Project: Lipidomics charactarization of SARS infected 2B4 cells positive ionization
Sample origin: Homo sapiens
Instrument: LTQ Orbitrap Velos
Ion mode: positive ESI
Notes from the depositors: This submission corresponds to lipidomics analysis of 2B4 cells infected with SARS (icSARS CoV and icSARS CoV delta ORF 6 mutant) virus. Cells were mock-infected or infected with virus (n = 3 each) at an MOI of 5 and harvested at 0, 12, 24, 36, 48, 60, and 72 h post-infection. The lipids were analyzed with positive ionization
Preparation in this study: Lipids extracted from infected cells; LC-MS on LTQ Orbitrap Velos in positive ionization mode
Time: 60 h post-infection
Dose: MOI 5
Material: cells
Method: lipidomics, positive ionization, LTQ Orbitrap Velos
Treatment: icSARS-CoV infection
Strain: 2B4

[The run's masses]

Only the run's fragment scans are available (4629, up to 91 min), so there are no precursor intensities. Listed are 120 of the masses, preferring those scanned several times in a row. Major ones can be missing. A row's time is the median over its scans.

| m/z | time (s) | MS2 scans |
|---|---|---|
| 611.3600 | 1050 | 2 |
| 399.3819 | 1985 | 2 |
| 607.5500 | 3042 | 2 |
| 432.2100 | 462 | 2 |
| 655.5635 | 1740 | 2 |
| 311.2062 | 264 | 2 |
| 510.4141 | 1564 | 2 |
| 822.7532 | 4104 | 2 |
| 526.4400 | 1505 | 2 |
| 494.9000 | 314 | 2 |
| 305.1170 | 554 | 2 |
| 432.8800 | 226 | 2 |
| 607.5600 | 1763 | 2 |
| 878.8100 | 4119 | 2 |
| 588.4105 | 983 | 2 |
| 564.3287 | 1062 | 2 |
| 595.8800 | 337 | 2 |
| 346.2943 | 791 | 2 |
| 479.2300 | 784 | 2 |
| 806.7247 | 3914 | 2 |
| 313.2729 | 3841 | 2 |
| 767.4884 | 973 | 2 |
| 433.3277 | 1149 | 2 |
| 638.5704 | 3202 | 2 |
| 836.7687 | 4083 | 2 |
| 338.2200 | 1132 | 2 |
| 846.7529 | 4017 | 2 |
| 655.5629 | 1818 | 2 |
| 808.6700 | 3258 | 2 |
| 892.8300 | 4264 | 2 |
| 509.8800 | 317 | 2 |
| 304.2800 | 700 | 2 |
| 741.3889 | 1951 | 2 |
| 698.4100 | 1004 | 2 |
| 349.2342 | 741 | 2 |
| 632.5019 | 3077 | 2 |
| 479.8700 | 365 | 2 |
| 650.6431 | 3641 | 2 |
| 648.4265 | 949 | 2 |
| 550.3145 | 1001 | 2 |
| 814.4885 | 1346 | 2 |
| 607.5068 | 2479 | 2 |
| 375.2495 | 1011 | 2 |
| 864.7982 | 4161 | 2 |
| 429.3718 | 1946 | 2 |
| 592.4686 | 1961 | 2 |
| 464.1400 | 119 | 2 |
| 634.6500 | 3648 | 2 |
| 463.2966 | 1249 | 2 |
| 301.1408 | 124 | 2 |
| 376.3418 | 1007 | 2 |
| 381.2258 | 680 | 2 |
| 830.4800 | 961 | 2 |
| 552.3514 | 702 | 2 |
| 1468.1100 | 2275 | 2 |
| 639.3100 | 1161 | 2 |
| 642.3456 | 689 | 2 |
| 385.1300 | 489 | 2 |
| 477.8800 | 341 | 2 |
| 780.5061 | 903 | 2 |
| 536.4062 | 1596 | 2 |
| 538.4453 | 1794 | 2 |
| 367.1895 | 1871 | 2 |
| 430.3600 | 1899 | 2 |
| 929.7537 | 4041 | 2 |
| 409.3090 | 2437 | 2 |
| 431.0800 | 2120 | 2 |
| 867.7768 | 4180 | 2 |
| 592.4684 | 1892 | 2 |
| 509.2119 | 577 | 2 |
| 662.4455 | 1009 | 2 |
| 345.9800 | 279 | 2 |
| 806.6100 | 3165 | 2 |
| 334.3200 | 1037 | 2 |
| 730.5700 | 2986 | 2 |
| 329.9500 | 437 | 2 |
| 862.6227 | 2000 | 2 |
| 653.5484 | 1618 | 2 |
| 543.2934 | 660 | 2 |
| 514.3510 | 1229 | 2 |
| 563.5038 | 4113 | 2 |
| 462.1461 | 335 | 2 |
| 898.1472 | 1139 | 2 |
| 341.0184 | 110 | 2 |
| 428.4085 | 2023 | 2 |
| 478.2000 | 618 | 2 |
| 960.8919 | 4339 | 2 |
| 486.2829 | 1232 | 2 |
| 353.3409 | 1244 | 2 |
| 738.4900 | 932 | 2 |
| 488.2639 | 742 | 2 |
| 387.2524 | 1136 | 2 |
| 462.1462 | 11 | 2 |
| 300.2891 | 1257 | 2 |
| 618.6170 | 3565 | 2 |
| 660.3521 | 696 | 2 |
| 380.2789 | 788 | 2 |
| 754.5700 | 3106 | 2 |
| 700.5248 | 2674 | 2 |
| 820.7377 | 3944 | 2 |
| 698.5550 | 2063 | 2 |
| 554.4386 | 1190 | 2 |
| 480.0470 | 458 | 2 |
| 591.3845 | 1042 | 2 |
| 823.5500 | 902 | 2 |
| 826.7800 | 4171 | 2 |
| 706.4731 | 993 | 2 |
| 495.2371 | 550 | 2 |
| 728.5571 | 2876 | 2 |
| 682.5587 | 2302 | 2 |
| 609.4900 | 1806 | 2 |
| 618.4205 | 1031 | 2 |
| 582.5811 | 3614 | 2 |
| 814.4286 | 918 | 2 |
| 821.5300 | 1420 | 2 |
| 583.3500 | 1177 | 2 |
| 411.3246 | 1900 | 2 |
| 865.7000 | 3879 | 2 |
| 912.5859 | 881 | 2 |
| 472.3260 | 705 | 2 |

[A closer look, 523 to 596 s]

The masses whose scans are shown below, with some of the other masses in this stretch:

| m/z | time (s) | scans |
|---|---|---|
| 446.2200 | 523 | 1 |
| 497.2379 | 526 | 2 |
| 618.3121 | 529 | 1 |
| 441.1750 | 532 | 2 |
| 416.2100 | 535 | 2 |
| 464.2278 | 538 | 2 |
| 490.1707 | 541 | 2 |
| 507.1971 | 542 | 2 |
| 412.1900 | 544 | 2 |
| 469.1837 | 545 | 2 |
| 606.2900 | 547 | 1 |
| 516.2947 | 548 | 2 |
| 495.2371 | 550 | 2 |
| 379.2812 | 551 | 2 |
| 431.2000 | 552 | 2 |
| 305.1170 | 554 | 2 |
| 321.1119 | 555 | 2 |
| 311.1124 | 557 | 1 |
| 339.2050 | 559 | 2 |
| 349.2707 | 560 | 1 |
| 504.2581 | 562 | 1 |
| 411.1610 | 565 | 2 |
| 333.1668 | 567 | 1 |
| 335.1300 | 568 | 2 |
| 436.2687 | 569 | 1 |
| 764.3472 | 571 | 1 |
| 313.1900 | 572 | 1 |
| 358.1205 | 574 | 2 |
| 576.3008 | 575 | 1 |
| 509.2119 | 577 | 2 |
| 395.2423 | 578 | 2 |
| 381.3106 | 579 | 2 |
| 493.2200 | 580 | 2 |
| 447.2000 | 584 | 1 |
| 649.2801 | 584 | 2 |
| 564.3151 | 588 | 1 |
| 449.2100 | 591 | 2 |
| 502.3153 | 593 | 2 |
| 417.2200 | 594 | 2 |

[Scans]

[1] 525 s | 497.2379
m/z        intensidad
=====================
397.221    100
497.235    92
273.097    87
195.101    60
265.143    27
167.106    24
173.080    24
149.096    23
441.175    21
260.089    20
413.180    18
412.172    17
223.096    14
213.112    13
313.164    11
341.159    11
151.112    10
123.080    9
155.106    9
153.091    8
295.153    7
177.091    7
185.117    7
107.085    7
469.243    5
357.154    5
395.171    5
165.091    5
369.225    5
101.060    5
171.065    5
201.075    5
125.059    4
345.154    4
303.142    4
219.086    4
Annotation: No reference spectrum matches. Tentative formulas, best first: C25H37O10+ 0.53. Under C25H37O10+: fragment formulas: 469.243 C24H37O9+, 441.175 C21H29O10+, 413.180 C20H29O9+, 397.221 C21H33O7+, 395.171 C20H27O8+, 369.225 C20H33O6+, 357.154 C17H25O8+, 345.154 C16H25O8+, 341.159 C17H25O7+, 313.164 C16H25O6+, 295.153 C16H23O5+, 273.097 C12H17O7+, 265.143 C15H21O4+, 223.096 C12H15O4+, 213.112 C11H17O4+, 201.075 C9H13O5+, 195.101 C11H15O3+, 185.117 C10H17O3+, 177.091 C11H13O2+, 173.080 C8H13O4+, 171.065 C8H11O4+, 167.106 C10H15O2+, 165.091 C10H13O2+, 155.106 C9H15O2+, 153.091 C9H13O2+, 151.112 C10H15O+, 149.096 C10H13O+, 125.059 C7H9O2+, 123.080 C8H11O+, 107.085 C8H11+, 101.060 C5H9O2+. Losses from the precursor: C4H8 to 441.175.

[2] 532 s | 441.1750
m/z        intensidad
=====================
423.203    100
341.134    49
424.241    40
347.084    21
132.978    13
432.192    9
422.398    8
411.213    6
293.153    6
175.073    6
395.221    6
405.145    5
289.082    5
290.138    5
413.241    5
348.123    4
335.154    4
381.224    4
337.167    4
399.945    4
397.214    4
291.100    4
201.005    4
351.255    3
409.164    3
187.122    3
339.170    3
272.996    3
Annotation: Tentative composition C21H29O10+. A better scan would help confirm this. Some main peaks are unassigned, so the spectrum may be mixed.

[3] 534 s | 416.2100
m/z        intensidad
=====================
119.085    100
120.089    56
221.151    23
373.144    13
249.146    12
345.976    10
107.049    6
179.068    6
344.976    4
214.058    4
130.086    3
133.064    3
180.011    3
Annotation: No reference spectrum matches. No confident formula. By mass alone: 119.085 C9H11+, 107.049 C7H7O+.

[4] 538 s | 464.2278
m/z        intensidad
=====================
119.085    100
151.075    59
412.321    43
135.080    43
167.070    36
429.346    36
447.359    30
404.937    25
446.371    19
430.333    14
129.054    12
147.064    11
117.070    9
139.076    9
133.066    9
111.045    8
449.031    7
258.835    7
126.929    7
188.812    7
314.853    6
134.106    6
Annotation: Tentative composition C24H34NO8+. A better scan would help confirm this. (p = 0.74).
Peaks: 111.045 C6H7O2+ | 117.070 C9H9+ | 119.085 C9H11+ | 129.054 C6H9O3+ | 133.066 C9H9O+ | 135.080 C9H11O+ | 139.076 C8H11O2+ | 151.075 C9H11O2+ | 167.070 C9H11O3+

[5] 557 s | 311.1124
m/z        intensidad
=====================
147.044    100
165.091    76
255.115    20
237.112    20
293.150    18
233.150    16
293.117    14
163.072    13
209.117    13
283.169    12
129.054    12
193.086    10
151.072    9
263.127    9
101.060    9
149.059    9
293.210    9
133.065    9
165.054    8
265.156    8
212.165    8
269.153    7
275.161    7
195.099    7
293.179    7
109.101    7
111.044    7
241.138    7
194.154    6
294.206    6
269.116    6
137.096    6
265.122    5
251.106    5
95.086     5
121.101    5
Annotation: C15H19O7+; most likely C15H18O7 as [M+H]+. No structure assigned. (p = 0.93).
Peaks: 95.086 C7H11+ | 101.060 C5H9O2+ | 109.101 C8H13+ | 111.044 C6H7O2+ | 121.101 C9H13+ (loss of C6H6O7) | 129.054 C6H9O3+ (loss of C9H10O4) | 133.065 C9H9O+ (loss of C6H10O6) | 137.096 C9H13O+ (loss of C6H6O6) | 147.044 C9H7O2+ (loss of C6H12O5) | 149.059 C9H9O2+ (loss of C6H10O5) | 165.054 C9H9O3+ (loss of C6H10O4) | 165.091 C10H13O2+ (loss of C5H6O5) | 193.086 C11H13O3+ (loss of C4H6O4) | 209.117 C12H17O3+ (loss of C3H2O4) | 237.112 C13H17O4+ (loss of C2H2O3)

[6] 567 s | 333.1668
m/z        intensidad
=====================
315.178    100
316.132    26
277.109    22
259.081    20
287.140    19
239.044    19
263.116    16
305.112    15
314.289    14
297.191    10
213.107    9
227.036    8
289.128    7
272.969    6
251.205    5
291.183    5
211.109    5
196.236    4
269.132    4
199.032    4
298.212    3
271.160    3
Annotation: Tentative composition C17H26NaO5+. A better scan would help confirm this. Some main peaks are unassigned, so the spectrum may be mixed.

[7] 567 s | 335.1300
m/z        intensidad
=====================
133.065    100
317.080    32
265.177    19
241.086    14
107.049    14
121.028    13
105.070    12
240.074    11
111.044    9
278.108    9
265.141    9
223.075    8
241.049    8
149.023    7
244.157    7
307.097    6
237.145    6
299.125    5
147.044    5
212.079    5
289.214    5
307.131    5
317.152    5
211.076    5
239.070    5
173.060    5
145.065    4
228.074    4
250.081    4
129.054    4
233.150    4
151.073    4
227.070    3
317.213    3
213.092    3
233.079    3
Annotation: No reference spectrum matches. No confident formula. By mass alone: 111.044 C6H7O2+, 107.049 C7H7O+, 105.070 C8H9+.

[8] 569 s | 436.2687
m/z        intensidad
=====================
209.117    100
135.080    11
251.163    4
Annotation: [M+NH4]+ of C24H34O6, probably CC(C)OCC(O)COc1ccc(C(C)(C)c2ccc(OCC(O)CO)cc2)cc1. (p = 0.78). Class: Benzene and substituted derivatives.
Peaks: 135.080 C9H11O+ | 209.117 C12H17O3+ | 251.163 C15H23O3+ (piece *C(C)(C)c1ccc(OCC(O)COC(C)C)cc1)
Structure candidates for C24H34O6 [M+NH4]+, most likely first: CC(C)OCC(O)COc1ccc(C(C)(C)c2ccc(OCC(O)CO)cc2)cc1 78% | something else 22%

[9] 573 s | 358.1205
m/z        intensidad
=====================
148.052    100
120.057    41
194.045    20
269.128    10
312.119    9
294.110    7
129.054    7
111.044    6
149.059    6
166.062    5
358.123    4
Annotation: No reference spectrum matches. Tentative formulas, best first: C12H21N3NaO8+ 0.14. By mass alone: 129.054 C6H9O3+, 111.044 C6H7O2+.

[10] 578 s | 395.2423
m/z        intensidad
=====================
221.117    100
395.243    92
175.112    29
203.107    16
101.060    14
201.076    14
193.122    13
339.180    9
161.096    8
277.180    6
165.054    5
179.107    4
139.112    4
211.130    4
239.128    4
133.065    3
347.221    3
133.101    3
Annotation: Tentative composition C22H35O6+. Another ion of the same compound would help confirm this. (p = 0.71).
Peaks: 101.060 C5H9O2+ | 161.096 C11H13O+ | 165.054 C9H9O3+ | 175.112 C12H15O+ | 179.107 C11H15O2+ | 193.122 C12H17O2+ | 201.076 C9H13O5+ (loss of C13H22O) | 203.107 C13H15O2+ (loss of C9H20O4) | 221.117 C13H17O3+ (loss of C9H18O3) | 277.180 C17H25O3+ (loss of C5H10O3) | 339.180 C18H27O6+ (loss of C4H8) | 395.243 precursor

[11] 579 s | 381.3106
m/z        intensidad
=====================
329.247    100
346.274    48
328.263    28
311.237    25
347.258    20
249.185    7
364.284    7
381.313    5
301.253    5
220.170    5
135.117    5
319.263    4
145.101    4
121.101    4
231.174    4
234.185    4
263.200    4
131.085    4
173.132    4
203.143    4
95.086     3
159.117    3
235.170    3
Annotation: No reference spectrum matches. Tentative formulas, best first: C22H41N2O3+ 0.51. If right, neutral C22H40N2O3, [M+H]+. Under C22H41N2O3+: assigned ions: 364.284 C22H38NO3+, 346.274 C22H36NO2+, 328.263 C22H34NO+, 319.263 C21H35O2+, 301.253 C21H33O+, 249.185 C16H25O2+, 220.170 C14H22NO+, 145.101 C11H13+, 135.117 C10H15+, 121.101 C9H13+. Losses from the precursor: H2O + NH3 to 346.274.

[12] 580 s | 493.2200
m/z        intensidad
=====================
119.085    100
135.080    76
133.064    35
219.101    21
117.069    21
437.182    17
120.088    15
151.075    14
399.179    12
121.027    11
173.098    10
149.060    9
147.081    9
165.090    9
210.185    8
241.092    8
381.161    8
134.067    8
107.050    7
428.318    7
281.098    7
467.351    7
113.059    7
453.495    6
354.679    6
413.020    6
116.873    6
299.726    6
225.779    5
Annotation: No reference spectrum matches. No confident formula. By mass alone: 135.080 C9H11O+, 119.085 C9H11+, 117.069 C9H9+, 107.050 C7H7O+.

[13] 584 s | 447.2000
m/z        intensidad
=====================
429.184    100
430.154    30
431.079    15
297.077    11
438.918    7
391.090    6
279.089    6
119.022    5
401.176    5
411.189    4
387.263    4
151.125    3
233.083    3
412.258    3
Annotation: Tentative composition C24H31O8+.

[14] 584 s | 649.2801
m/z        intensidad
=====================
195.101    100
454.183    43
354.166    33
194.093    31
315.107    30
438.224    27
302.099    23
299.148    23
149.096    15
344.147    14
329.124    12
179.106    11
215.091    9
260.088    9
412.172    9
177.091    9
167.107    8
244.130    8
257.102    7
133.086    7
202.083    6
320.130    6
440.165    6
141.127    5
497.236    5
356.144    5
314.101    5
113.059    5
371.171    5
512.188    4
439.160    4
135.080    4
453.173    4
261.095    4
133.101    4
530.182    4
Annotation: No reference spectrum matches. Tentative formulas, best first: C28H45N2O15+ 0.12. By mass alone: 149.096 C10H13O+, 133.086 C6H13O3+.

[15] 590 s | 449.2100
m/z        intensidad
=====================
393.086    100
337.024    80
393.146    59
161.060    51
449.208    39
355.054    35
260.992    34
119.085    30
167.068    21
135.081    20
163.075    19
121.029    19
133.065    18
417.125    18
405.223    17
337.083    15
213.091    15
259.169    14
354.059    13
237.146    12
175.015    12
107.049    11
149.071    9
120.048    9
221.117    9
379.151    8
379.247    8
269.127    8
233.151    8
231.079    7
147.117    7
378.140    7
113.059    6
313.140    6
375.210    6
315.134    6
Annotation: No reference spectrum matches. No confident formula. By mass alone: 147.117 C11H15+, 135.081 C9H11O+, 119.085 C9H11+, 107.049 C7H7O+.

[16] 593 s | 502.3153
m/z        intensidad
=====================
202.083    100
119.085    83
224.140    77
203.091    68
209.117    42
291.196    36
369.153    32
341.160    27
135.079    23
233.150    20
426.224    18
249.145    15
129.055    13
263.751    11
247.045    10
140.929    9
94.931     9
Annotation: Tentative composition C29H44NO6+. (p = 0.61).
Peaks: 119.085 C9H11+ | 129.055 C6H9O3+ | 135.079 C9H11O+ | 203.091 C9H15O5+ | 209.117 C12H17O3+ | 224.140 C13H20O3+• | 291.196 C18H27O3+

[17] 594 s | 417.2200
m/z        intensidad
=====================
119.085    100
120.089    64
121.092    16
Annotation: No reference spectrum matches. Tentative formulas, best first: C23H33N2O3S+ 0.53. If right, neutral C23H32N2O3S, [M+H]+. By mass alone: 119.085 C9H11+.

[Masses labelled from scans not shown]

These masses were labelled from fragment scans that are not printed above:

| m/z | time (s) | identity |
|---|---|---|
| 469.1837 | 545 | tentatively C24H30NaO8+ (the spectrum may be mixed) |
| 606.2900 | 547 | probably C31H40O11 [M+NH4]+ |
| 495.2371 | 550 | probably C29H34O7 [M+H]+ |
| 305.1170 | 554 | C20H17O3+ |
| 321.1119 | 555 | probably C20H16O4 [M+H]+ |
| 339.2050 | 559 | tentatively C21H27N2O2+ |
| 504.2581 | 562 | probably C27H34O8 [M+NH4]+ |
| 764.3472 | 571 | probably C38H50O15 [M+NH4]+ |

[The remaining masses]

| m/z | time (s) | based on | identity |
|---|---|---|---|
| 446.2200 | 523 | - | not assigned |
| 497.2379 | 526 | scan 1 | not assigned |
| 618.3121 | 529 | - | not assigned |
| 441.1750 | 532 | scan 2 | tentatively C21H29O10+ (the spectrum may be mixed) |
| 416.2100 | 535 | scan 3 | not assigned |
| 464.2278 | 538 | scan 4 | tentatively C24H34NO8+ |
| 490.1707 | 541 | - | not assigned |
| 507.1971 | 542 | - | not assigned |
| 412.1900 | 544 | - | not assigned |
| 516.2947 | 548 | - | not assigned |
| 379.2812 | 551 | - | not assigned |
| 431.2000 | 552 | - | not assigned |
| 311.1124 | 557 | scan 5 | probably C15H18O7 [M+H]+ |
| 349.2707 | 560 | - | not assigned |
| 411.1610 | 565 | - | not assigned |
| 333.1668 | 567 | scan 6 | tentatively C17H26NaO5+ (the spectrum may be mixed) |
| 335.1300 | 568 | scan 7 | not assigned |
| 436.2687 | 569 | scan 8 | likely CC(C)OCC(O)COc1ccc(C(C)(C)c2ccc(OCC(O)CO)cc2)cc1, C24H34O6 [M+NH4]+, usually a lab contaminant |
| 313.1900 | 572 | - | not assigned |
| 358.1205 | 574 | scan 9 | not assigned |
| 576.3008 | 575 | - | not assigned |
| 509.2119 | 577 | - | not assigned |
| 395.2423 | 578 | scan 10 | tentatively C22H35O6+ |
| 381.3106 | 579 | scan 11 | not assigned |
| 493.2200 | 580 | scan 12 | not assigned |
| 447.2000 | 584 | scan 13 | tentatively C24H31O8+ |
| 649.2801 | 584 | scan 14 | not assigned |
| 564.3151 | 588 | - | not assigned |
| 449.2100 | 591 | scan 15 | not assigned |
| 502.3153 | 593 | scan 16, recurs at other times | tentatively C29H44NO6+ (perhaps background, or a peak's tail) |
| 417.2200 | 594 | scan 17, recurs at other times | not assigned (perhaps background, or a peak's tail) |